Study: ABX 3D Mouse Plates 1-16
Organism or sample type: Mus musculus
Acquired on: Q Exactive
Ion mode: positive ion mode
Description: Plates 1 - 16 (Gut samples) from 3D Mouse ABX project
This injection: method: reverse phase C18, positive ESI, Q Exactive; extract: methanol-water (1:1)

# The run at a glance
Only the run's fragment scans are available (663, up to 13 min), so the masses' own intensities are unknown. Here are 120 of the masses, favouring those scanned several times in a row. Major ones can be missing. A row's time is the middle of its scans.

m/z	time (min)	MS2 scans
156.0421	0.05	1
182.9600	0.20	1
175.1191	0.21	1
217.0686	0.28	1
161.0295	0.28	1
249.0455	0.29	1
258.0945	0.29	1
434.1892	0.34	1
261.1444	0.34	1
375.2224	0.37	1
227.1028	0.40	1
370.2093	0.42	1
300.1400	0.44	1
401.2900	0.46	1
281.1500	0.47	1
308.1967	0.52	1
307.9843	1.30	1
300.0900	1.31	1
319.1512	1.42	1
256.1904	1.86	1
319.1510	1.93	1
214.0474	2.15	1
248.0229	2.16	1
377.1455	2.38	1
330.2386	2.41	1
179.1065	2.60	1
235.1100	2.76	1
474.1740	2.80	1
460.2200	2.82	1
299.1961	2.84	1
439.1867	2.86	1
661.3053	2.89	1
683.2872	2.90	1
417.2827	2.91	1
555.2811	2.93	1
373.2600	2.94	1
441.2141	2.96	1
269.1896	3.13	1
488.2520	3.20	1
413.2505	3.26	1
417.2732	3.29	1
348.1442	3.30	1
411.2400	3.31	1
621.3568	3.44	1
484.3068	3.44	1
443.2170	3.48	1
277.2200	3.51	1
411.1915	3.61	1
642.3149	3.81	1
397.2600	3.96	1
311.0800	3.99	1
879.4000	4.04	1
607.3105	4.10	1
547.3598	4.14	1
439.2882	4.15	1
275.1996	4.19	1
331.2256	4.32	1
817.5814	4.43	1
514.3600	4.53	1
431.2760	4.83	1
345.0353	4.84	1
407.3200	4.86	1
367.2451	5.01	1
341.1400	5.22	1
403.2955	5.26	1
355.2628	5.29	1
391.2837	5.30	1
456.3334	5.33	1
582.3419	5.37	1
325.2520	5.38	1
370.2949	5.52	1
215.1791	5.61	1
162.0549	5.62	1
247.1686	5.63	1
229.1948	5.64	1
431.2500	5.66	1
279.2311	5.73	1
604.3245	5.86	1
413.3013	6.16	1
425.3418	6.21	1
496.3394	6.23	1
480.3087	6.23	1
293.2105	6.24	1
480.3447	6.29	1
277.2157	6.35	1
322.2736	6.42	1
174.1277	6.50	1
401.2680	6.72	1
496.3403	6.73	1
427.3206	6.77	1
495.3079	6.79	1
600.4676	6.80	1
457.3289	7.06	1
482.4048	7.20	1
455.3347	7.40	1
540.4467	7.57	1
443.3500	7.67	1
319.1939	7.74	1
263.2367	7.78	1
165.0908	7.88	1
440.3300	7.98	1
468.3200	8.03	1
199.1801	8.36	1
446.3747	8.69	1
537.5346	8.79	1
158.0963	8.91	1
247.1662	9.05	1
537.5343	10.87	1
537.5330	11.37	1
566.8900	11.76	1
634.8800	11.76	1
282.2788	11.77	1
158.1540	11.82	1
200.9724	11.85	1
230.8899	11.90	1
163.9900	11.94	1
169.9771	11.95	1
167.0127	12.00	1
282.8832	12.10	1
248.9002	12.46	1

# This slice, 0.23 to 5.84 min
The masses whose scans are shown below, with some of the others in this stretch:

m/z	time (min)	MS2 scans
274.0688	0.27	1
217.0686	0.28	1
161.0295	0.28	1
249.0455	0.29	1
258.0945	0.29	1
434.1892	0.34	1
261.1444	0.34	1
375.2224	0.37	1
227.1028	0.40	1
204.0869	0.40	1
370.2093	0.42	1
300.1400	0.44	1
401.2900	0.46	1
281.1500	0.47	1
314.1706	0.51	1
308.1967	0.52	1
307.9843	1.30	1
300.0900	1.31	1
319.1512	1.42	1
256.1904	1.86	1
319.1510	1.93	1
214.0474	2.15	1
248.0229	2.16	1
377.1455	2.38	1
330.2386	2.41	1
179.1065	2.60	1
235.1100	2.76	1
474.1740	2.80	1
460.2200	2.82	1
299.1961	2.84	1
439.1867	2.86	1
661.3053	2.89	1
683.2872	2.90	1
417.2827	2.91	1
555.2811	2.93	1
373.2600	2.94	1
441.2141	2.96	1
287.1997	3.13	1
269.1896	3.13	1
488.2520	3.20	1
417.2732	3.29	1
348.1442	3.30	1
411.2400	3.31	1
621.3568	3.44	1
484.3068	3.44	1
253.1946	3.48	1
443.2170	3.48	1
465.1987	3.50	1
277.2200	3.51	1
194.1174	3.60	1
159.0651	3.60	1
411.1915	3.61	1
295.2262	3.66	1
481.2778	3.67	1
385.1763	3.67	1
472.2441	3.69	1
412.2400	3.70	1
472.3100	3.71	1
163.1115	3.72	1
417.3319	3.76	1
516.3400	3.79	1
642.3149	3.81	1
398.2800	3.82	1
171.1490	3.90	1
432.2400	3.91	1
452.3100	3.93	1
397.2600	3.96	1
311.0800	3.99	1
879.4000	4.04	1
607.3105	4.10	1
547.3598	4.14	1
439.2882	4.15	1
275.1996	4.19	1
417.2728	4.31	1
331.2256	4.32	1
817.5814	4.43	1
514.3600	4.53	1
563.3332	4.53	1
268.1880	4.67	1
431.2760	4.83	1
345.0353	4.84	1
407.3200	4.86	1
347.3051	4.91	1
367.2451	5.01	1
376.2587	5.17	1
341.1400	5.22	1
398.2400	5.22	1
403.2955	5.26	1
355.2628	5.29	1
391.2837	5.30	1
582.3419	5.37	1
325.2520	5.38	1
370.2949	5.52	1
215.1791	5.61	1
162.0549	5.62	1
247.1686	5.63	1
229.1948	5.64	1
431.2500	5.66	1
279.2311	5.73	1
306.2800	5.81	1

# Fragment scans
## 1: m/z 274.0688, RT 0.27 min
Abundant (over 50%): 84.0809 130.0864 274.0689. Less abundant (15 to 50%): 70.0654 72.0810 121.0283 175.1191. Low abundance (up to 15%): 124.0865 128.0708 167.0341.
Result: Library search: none. Tentative formulas, best first: C7H17NO8P+, score 0.15. By mass alone: 130.0864 C6H12NO2+, 128.0708 C6H10NO2+, 124.0865 C6H10N3+, 84.0809 C5H10N+, 72.0810 C4H10N+, 70.0654 C4H8N+. Possible markers: 84.0809 (lysine or pipecolate immonium), 70.0654 (proline immonium).

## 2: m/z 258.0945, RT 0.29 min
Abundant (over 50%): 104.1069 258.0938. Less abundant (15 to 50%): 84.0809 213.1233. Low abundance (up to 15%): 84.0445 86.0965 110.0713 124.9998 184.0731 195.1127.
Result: Tentative composition C9H17NNaO6+. This ion alone may not settle the call.
Peaks: 84.0445: C4H6NO+ loss of C5H11NaO5; 84.0809: C5H10N+ loss of C4H7NaO6; 86.0965: C5H12N+ loss of C4H5NaO6; 104.1069: C5H14NO+ loss of C4H3NaO5; 258.0938: precursor

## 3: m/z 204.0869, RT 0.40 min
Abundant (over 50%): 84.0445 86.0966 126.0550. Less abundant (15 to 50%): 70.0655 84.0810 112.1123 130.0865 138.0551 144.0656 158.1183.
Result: Composition C8H14NO5+; not identified further.
Peaks: 70.0655: C4H8N+ loss of C4H6O5; 84.0445: C4H6NO+ loss of C4H8O4; 84.0810: C5H10N+ loss of C3H4O5; 86.0966: C5H12N+ loss of C3H2O5; 126.0550: C6H8NO2+ loss of C2H6O3; 130.0865: C6H12NO2+ loss of C2H2O3; 138.0551: C7H8NO2+; 144.0656: C6H10NO3+ loss of C2H4O2

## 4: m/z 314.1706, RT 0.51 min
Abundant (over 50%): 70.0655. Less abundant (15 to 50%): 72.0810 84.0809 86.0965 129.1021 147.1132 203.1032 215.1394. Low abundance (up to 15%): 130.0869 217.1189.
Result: Tentative composition C14H24N3O5+.
Peaks: 70.0655: C4H8N+; 72.0810: C4H10N+; 84.0809: C5H10N+; 86.0965: C5H12N+; 129.1021: C6H13N2O+ loss of C8H11NO4; 130.0869: C6H12NO2+ loss of C8H12N2O3; 147.1132: C6H15N2O2+ loss of C8H9NO3; 203.1032: C8H15N2O4+ loss of C6H9NO; 215.1394: C10H19N2O3+ loss of C4H5NO2; 217.1189: C9H17N2O4+ loss of C5H7NO

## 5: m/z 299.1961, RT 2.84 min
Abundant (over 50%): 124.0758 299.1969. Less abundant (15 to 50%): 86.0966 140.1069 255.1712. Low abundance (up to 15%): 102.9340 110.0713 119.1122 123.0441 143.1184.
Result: Tentative composition C15H27N2O4+. This ion alone may not settle the call.
Peaks: 86.0966: C5H12N+; 123.0441: C7H7O2+ loss of C8H20N2O2; 124.0758: C7H10NO+ loss of C8H17NO3; 140.1069: C8H14NO+ loss of C7H13NO3; 143.1184: C7H15N2O+ loss of C8H12O3; 255.1712: C13H23N2O3+ loss of C2H4O; 299.1969: precursor

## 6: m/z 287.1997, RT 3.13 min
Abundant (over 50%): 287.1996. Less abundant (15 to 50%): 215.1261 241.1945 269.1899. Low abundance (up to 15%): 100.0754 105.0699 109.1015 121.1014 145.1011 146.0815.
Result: Composition C19H27O2+; not identified further.
Peaks: 105.0699: C8H9+ loss of C11H18O2; 109.1015: C8H13+ loss of C11H14O2; 121.1014: C9H13+ loss of C10H14O2; 145.1011: C11H13+ loss of C8H14O2; 241.1945: C18H25+ loss of CH2O2; 269.1899: C19H25O+ loss of H2O; 287.1996: precursor
Chance of each structure for C19H26O2 [M+H]+: CC12CCC3C(CCC4CC=CCC43C=O)C1CCC2=O (15%); other (85%)

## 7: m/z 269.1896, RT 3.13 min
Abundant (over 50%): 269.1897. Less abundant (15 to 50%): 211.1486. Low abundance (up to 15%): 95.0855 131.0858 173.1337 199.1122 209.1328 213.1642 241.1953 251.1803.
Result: Composition C19H25O+; not identified further.
Peaks: 95.0855: C7H11+ loss of C12H14O; 131.0858: C10H11+ loss of C9H14O; 199.1122: C14H15O+ loss of C5H10; 209.1328: C16H17+ loss of C3H8O; 211.1486: C16H19+ loss of C3H6O; 213.1642: C16H21+ loss of C3H4O; 241.1953: C18H25+ loss of CO; 251.1803: C19H23+ loss of H2O; 269.1897: precursor

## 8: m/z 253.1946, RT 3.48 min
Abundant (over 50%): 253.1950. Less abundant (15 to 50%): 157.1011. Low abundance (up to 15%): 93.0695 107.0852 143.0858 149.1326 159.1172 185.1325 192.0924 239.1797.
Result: Composition C19H25+; not identified further.
Peaks: 93.0695: C7H9+ loss of C12H16; 107.0852: C8H11+ loss of C11H14; 143.0858: C11H11+ loss of C8H14; 149.1326: C11H17+ loss of C8H8; 157.1011: C12H13+ loss of C7H12; 159.1172: C12H15+ loss of C7H10; 185.1325: C14H17+ loss of C5H8; 239.1797: C18H23+ loss of CH2; 253.1950: precursor

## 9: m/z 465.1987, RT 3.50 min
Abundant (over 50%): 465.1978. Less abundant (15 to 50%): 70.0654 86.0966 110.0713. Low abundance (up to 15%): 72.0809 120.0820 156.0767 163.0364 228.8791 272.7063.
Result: Likely formula C24H30N2O6 ([M+Na]+, ion C24H30N2NaO6+). This ion alone may not settle the call.
Peaks: 70.0654: C4H8N+; 72.0809: C4H10N+; 86.0966: C5H12N+; 163.0364: C7H8NaO3+; 465.1978: precursor

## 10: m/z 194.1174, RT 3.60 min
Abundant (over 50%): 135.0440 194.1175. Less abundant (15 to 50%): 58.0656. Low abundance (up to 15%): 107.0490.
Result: Tentatively (4-carboxyphenyl)methyl-trimethylazanium, C[N+](C)(C)Cc1ccc(C(=O)O)cc1 (C11H16NO2, [M]+).
Peaks: 58.0656: C3H8N+ loss of C8H8O2; 107.0490: C7H7O+ loss of C4H9NO; 135.0440: C8H7O2+ loss of C3H9N; 194.1175: precursor
Chance of each structure for C11H16NO2 [M]+: (4-carboxyphenyl)methyl-trimethylazanium, C[N+](C)(C)Cc1ccc(C(=O)O)cc1 (58%); (3-carboxyphenyl)methyl-trimethylazanium, C[N+](C)(C)Cc1cccc(C(=O)O)c1 (6%); other (36%)

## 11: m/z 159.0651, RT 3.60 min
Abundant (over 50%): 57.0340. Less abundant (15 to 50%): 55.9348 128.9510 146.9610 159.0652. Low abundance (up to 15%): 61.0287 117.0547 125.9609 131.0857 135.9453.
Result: Tentative composition C7H11O4+. May be an in-source fragment.

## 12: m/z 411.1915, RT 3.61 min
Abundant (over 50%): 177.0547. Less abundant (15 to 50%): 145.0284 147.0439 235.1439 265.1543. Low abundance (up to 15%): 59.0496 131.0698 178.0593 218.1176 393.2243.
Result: Likely COc1cc(C=CC(=O)NCCCCNC(=O)C=Cc2ccc(O)cc2)ccc1O (C23H26N2O5, [M+H]+).
Peaks: 59.0496: C3H7O+; 131.0698: C6H11O3+; 145.0284: C9H5O2+; 147.0439: C9H7O2+ coumaroyl acylium; 177.0547: C10H9O3+ feruloyl acylium; 218.1176: C13H16NO2+ (piece *CCCCNC(=O)C=Cc1ccc(O)cc1); 235.1439: C13H19N2O2+ (piece *NCCCCNC(=O)C=Cc1ccc(O)cc1); 265.1543: C14H21N2O3+ loss of C9H6O2
Chance of each structure for C23H26N2O5 [M+H]+: COc1cc(C=CC(=O)NCCCCNC(=O)C=Cc2ccc(O)cc2)ccc1O (71%); Coumaroyl feruloylputrescine, COc1cc(C=CC(=O)N(CCCCN)C(=O)C=Cc2ccc(O)cc2)ccc1O (4%); other (25%)

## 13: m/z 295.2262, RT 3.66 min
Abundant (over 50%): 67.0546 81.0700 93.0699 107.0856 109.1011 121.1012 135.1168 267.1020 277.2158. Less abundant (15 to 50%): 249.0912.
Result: Composition C18H31O3+; not identified further.
Peaks: 67.0546: C5H7+; 81.0700: C6H9+; 93.0699: C7H9+; 107.0856: C8H11+ loss of C10H20O3; 109.1011: C8H13+ loss of C10H18O3; 121.1012: C9H13+ loss of C9H18O3; 135.1168: C10H15+ loss of C8H16O3; 277.2158: C18H29O2+ loss of H2O

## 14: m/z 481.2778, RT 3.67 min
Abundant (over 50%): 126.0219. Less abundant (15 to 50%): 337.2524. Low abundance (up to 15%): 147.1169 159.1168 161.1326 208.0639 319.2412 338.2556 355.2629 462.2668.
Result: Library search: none. Formula: undetermined. By mass alone: 161.1326 C12H17+, 159.1168 C12H15+, 147.1169 C11H15+.

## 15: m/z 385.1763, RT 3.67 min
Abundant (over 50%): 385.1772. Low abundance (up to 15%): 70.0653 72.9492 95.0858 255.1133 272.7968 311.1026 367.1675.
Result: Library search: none. Tentative formulas, best first: C16H30N2NaO5S+, score 0.39. By mass alone: 95.0858 C7H11+, 70.0653 C4H8N+. Possible markers: 70.0653 (proline immonium).

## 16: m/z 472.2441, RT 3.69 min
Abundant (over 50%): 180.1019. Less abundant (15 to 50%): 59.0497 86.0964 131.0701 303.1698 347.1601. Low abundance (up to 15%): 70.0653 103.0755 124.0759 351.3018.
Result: Tentative composition C25H34N3O6+. This ion alone may not settle the call.
Peaks: 59.0497: C3H7O+; 70.0653: C4H8N+; 86.0964: C5H12N+; 124.0759: C7H10NO+; 131.0701: C6H11O3+; 180.1019: C10H14NO2+; 303.1698: C17H23N2O3+ loss of C8H11NO3; 347.1601: C18H23N2O5+ loss of C7H11NO

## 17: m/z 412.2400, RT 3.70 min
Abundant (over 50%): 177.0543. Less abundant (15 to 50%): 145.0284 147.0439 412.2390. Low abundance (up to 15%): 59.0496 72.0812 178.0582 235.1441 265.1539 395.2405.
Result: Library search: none. Formula: undetermined. By mass alone: 72.0812 C4H10N+, 59.0496 C3H7O+.

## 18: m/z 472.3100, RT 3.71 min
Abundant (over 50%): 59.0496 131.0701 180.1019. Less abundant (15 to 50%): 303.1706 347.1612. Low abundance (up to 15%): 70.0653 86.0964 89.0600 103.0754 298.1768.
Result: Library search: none. Formula: undetermined. By mass alone: 131.0701 C6H11O3+, 103.0754 C5H11O2+, 86.0964 C5H12N+, 59.0496 C3H7O+.

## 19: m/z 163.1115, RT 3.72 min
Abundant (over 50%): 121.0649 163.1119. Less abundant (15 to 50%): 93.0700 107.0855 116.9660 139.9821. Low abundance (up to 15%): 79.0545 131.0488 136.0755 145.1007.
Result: Likely formula C11H14O ([M+H]+, ion C11H15O+).
Peaks: 79.0545: C6H7+ loss of C5H8O; 93.0700: C7H9+ loss of C4H6O; 107.0855: C8H11+ loss of C3H4O; 121.0649: C8H9O+ loss of C3H6; 145.1007: C11H13+ loss of H2O; 163.1119: precursor
Chance of each structure for C11H14O [M+H]+: 4'-Isopropylacetophenone, CC(=O)c1ccc(C(C)C)cc1 (44%); other (56%)

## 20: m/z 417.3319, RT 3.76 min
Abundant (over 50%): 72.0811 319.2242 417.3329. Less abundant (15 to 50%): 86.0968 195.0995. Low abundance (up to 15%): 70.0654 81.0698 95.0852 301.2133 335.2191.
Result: Composition C22H45N2O5+; not identified further. This scan alone may not settle the call.
Peaks: 70.0654: C4H8N+; 72.0811: C4H10N+; 81.0698: C6H9+; 86.0968: C5H12N+; 95.0852: C7H11+; 301.2133: C15H29N2O4+ loss of C7H16O; 319.2242: C15H31N2O5+ loss of C7H14; 417.3329: precursor

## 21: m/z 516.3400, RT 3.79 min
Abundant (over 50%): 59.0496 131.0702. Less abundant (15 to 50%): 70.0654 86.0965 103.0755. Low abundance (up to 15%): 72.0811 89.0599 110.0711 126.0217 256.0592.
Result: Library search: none. Tentative formulas, best first: C27H47N3NaO5+, score 0.16. By mass alone: 131.0702 C6H11O3+, 110.0711 C5H8N3+, 103.0755 C5H11O2+, 89.0599 C4H9O2+, 86.0965 C5H12N+, 72.0811 C4H10N+, 70.0654 C4H8N+, 59.0496 C3H7O+. Possible markers: 86.0965 (leucine or isoleucine immonium), 70.0654 (proline immonium).

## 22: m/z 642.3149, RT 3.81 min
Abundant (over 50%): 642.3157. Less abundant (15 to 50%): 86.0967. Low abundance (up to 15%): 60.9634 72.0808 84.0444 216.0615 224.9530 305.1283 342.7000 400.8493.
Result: Tentative composition C35H45N3NaO7+. This ion alone may not settle the call.
Peaks: 72.0808: C4H10N+; 84.0444: C4H6NO+; 86.0967: C5H12N+; 216.0615: C7H10N3O5+; 305.1283: C19H17N2O2+; 642.3157: precursor

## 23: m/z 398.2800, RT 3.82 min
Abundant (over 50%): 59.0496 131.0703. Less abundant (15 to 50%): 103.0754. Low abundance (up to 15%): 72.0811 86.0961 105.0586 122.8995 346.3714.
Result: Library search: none. Formula: undetermined. By mass alone: 131.0703 C6H11O3+, 103.0754 C5H11O2+, 86.0961 C5H12N+, 72.0811 C4H10N+, 59.0496 C3H7O+.

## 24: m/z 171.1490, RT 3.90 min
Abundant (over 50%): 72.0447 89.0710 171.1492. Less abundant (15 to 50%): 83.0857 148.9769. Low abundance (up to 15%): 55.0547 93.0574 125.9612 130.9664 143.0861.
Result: Tentatively 3-Cyclohexyl-1,1-dimethylurea, CN(C)C(=O)NC1CCCCC1 (C9H18N2O, [M+H]+).
Peaks: 55.0547: C4H7+ loss of C5H12N2O; 72.0447: C3H6NO+ loss of C6H13N; 83.0857: C6H11+ loss of C3H8N2O; 89.0710: C3H9N2O+ loss of C6H10; 171.1492: precursor
Chance of each structure for C9H18N2O [M+H]+: 3-Cyclohexyl-1,1-dimethylurea, CN(C)C(=O)NC1CCCCC1 (57%); other (43%)

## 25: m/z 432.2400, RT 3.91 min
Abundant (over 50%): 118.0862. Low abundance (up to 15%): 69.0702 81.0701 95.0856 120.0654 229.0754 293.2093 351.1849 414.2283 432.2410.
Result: Tentative composition C21H38NO6S+. This scan alone may not settle the call.
Peaks: 81.0701: C6H9+; 118.0862: C5H12NO2+; 432.2410: precursor

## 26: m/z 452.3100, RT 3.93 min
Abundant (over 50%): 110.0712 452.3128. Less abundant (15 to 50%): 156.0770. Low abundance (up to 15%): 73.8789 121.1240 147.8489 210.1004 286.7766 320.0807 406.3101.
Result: Likely formula C24H41N3O5 ([M+H]+, ion C24H42N3O5+). This scan alone may not settle the call.
Peaks: 110.0712: C5H8N3+; 156.0770: C6H10N3O2+; 452.3128: precursor
Chance of each structure for C24H41N3O5 [M+H]+: O=C(O)CCCCCCCCCCCCCCCCC(=O)NC(Cc1cnc[nH]1)C(=O)O (in silico) (10%); O=C(CCCCCCCC1OC1CCCCCCCCO)NC(Cc1cnc[nH]1)C(=O)O (in silico) (3%); other (87%)

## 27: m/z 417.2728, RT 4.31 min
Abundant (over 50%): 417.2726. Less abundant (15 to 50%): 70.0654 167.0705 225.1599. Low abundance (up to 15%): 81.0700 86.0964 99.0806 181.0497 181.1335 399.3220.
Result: Composition C22H38N2NaO4+; not identified further. This ion alone may not settle the call.
Peaks: 70.0654: C4H8N+; 81.0700: C6H9+; 86.0964: C5H12N+; 99.0806: C6H11O+; 167.0705: C9H11O3+; 181.0497: C9H9O4+; 181.1335: C10H17N2O+; 225.1599: C12H21N2O2+ loss of C10H17NaO2; 417.2726: precursor

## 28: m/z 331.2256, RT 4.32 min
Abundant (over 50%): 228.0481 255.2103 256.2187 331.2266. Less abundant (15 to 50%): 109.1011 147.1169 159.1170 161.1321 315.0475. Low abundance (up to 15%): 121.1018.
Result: Composition C21H31O3+; not identified further. Class: Steroids and steroid derivatives.
Peaks: 109.1011: C8H13+; 121.1018: C9H13+; 147.1169: C11H15+ loss of C10H16O3; 159.1170: C12H15+ loss of C9H16O3; 161.1321: C12H17+ loss of C9H14O3; 255.2103: C19H27+ loss of C2H4O3; 256.2187: C19H28+•; 331.2266: precursor

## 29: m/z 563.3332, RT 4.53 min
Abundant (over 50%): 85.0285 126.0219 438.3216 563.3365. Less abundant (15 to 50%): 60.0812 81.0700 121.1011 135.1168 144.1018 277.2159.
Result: Likely formula C27H50N2O8S ([M+H]+, ion C27H51N2O8S+).
Peaks: 60.0812: C3H10N+; 81.0700: C6H9+; 85.0285: C4H5O2+; 121.1011: C9H13+; 126.0219: C2H8NO3S+; 135.1168: C10H15+; 144.1018: C7H14NO2+; 277.2159: C18H29O2+; 438.3216: C25H44NO5+ loss of C2H7NO3S; 563.3365: precursor
Chance of each structure for C27H50N2O8S [M+H]+: C[N+](C)(C)CC(CC(=O)[O-])OC(=O)CCCCCCCC=CCCCCCCCC(=O)NCCS(=O)(=O)O (in silico) (19%); other (81%)

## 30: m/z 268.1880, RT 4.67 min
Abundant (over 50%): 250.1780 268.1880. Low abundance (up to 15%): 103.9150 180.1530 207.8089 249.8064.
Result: Tentative composition C13H27NNaO3+.
Peaks: 250.1780: C13H25NNaO2+ loss of H2O; 268.1880: precursor

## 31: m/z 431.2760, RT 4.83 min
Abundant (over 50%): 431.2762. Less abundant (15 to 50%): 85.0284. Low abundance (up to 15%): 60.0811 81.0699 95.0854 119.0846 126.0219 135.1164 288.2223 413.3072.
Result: cholic acid, CC(CCC(=O)O)C1CCC2C3C(O)CC4CC(O)CCC4(C)C3CC(O)C12C or a close isomer (C24H40O5, [M+Na]+). Class: Steroids and steroid derivatives. This ion alone may not settle the call.
Peaks: 81.0699: C6H9+; 85.0284: C4H5O2+; 95.0854: C7H11+; 119.0846: C9H11+; 135.1164: C10H15+; 431.2762: precursor

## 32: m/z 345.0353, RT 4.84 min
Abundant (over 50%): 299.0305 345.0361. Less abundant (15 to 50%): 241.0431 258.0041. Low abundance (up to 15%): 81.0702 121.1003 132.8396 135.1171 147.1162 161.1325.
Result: Likely formula C16H12N2O3S2 ([M+H]+, ion C16H13N2O3S2+).
Peaks: 241.0431: C13H9N2OS+ loss of C3H4O2S; 258.0041: C13H8NOS2+ loss of C3H5NO2; 299.0305: C15H11N2OS2+ loss of CH2O2; 345.0361: precursor
Chance of each structure for C16H12N2O3S2 [M+H]+: O=C(O)C1CSC(C2=NC3=CC(C=c4cc(O)ccc4=C3)S2)=N1 (12%); COc1ccc2c(ccc3nc(C4=NC(C(=O)O)CS4)sc32)c1 (in silico) (10%); O=C(O)C1CSC(c2cc(O)c3c(c2)Sc2ccccc2N3)=N1 (in silico) (3%); other (75%)

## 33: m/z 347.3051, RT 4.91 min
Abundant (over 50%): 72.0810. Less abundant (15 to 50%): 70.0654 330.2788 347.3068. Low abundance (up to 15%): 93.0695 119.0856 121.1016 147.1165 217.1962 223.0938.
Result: Composition C22H39N2O+; not identified further.
Peaks: 70.0654: C4H8N+; 72.0810: C4H10N+; 93.0695: C7H9+; 119.0856: C9H11+; 121.1016: C9H13+; 147.1165: C11H15+; 330.2788: C22H36NO+ loss of NH3; 347.3068: precursor

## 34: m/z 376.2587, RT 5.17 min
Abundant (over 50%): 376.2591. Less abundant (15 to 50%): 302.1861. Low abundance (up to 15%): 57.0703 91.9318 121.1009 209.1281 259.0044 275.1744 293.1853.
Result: Likely CC(C)(C)C(=O)Nc1cc(NC(=O)C(C)(C)C)cc(NC(=O)C(C)(C)C)c1 (C21H33N3O3, [M+H]+).
Peaks: 57.0703: C4H9+ (piece *C(C)(C)C); 121.1009: C9H13+; 209.1281: C11H17N2O2+ loss of C10H17NO; 275.1744: C16H23N2O2+ (piece *c1cc(NC(=O)C(C)(C)C)cc(NC(=O)C(C)(C)C)c1); 293.1853: C16H25N2O3+ loss of C5H9N; 302.1861: C17H24N3O2+ loss of C4H10O; 376.2591: precursor
Chance of each structure for C21H33N3O3 [M+H]+: CC(C)(C)C(=O)Nc1cc(NC(=O)C(C)(C)C)cc(NC(=O)C(C)(C)C)c1 (71%); other (29%)

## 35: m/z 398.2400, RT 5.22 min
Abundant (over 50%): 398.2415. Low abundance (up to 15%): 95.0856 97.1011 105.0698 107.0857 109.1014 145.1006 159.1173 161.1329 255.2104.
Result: Elutes with scan 34, and together they fit one molecule, C21H33N3O3, as [M+H]+ there and [M+Na]+ here. Tentatively CC(C)(C)C(=O)Nc1cc(NC(=O)C(C)(C)C)cc(NC(=O)C(C)(C)C)c1 (C21H33N3O3, [M+Na]+). This ion alone may not settle the call.
Peaks: 95.0856: C7H11+; 97.1011: C7H13+; 105.0698: C8H9+; 107.0857: C8H11+; 109.1014: C8H13+; 145.1006: C11H13+; 159.1173: C12H15+; 161.1329: C12H17+; 255.2104: C19H27+ loss of C2H6N3NaO3; 398.2415: precursor

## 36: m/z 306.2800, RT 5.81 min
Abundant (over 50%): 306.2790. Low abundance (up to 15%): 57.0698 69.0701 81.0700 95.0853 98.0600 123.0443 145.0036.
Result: Tentative composition C20H36NO+. This scan alone may not settle the call.
Peaks: 57.0698: C4H9+; 69.0701: C5H9+; 81.0700: C6H9+; 95.0853: C7H11+; 98.0600: C5H8NO+; 306.2790: precursor
Chance of each structure for C20H35NO [M+H]+: 2-[(8Z,11Z)-heptadeca-8,11-dienyl]-4,5-dihydro-1,3-oxazole, CCCCCC=CCC=CCCCCCCCC1=NCCO1 (22%); other (78%)

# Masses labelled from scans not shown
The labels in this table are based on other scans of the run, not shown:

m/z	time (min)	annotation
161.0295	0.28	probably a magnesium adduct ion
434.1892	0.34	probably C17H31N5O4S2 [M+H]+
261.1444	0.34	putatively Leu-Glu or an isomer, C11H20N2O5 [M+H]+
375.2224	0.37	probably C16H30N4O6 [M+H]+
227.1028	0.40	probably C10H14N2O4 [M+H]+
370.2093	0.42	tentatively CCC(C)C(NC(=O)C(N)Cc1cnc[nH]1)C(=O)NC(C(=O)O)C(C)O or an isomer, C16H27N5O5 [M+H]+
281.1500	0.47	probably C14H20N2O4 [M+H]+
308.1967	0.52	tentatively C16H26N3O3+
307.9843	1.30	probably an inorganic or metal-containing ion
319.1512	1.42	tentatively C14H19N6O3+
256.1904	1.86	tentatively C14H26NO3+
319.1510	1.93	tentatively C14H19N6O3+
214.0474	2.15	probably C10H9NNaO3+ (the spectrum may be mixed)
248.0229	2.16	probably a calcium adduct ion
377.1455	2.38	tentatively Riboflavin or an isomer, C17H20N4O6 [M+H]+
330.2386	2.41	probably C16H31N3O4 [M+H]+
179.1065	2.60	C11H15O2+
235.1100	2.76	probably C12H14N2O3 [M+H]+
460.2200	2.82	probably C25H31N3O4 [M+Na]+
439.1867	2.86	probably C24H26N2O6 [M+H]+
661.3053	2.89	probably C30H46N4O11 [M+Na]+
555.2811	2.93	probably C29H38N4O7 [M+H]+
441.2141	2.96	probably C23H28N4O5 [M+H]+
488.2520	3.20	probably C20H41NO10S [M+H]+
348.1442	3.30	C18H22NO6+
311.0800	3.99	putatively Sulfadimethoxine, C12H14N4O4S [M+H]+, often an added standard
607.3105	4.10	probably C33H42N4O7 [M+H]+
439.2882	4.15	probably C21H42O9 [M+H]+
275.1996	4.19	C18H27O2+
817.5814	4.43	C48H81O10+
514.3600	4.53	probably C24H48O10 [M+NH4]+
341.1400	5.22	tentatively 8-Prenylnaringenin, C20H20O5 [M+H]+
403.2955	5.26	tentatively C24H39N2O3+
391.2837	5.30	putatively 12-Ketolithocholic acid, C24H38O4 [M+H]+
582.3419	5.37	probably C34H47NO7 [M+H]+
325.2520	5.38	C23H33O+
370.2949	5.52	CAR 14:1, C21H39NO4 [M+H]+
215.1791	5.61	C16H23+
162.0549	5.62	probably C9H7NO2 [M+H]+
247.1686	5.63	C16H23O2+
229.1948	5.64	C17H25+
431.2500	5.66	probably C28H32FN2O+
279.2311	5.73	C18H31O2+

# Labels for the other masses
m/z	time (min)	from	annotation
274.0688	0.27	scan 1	unknown
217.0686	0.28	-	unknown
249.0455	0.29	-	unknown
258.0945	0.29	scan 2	tentatively C9H17NNaO6+
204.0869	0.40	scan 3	C8H14NO5+
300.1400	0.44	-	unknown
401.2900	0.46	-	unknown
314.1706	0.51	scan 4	tentatively C14H24N3O5+
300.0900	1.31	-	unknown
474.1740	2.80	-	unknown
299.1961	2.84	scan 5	tentatively C15H27N2O4+
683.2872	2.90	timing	probably [M+2Na-H]+ of the molecule that gives 661.3053 (C30H46N4O11)
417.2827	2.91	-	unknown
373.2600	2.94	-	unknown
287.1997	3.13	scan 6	C19H27O2+
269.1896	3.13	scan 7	C19H25O+
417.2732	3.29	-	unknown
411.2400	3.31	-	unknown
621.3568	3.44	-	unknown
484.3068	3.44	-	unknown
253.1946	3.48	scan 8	C19H25+
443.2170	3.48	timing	probably [M+H]+ of the molecule that gives 465.1987 (C24H30N2O6)
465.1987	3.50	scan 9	probably C24H30N2O6 [M+Na]+
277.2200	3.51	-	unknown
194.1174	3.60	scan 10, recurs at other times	tentatively (4-carboxyphenyl)methyl-trimethylazanium, C11H16NO2 [M]+, usually a lab contaminant (perhaps background, or a peak's tail)
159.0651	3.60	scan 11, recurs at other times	tentatively C7H11O4+ (perhaps background, or a peak's tail)
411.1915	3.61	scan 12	likely COc1cc(C=CC(=O)NCCCCNC(=O)C=Cc2ccc(O)cc2)ccc1O, C23H26N2O5 [M+H]+
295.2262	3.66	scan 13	C18H31O3+
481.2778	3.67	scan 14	unknown
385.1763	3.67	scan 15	unknown
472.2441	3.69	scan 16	tentatively C25H34N3O6+
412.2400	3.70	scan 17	unknown
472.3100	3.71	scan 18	unknown
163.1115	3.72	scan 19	probably C11H14O [M+H]+
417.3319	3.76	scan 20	probably C22H45N2O5+
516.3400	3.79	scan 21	unknown
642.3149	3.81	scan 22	tentatively C35H45N3NaO7+
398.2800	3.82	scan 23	unknown
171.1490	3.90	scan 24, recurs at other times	tentatively 3-Cyclohexyl-1,1-dimethylurea, C9H18N2O [M+H]+ (perhaps background, or a peak's tail)
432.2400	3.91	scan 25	tentatively C21H38NO6S+
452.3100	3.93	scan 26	probably C24H41N3O5 [M+H]+
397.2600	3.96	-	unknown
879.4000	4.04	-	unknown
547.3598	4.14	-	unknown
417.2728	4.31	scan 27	probably C22H38N2NaO4+
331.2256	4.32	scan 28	C21H31O3+
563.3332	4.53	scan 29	probably C27H50N2O8S [M+H]+
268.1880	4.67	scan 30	tentatively C13H27NNaO3+
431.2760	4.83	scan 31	likely cholic acid or an isomer, C24H40O5 [M+Na]+
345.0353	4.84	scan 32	probably C16H12N2O3S2 [M+H]+
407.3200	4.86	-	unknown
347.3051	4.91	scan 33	C22H39N2O+
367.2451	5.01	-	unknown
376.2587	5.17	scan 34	likely CC(C)(C)C(=O)Nc1cc(NC(=O)C(C)(C)C)cc(NC(=O)C(C)(C)C)c1, C21H33N3O3 [M+H]+, usually a lab contaminant
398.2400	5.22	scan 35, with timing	probably [M+Na]+ of the molecule that gives 376.2587 (C21H33N3O3), usually a lab contaminant
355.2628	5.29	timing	probably [M+H-2H2O]+ of the molecule that gives 391.2837 (putatively 12-Ketolithocholic acid)
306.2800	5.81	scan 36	tentatively C20H36NO+

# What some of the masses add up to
- At 2.89 min, 2 masses probably come from one molecule, C30H46N4O11: 661.3053 [M+Na]+ and 683.2872 [M+2Na-H]+.
- At 3.50 min, 2 masses probably come from one molecule, C24H30N2O6: 465.1987 [M+Na]+ and 443.2170 [M+H]+.
- At 5.17 min, 2 masses probably come from one molecule, likely CC(C)(C)C(=O)Nc1cc(NC(=O)C(C)(C)C)cc(NC(=O)C(C)(C)C)c1 (C21H33N3O3), usually a lab contaminant: 376.2587 [M+H]+ and 398.2400 [M+Na]+.
- At 5.30 min, 2 masses probably come from one molecule, putatively 12-Ketolithocholic acid (C24H38O4): 391.2837 [M+H]+ and 355.2628 [M+H-2H2O]+.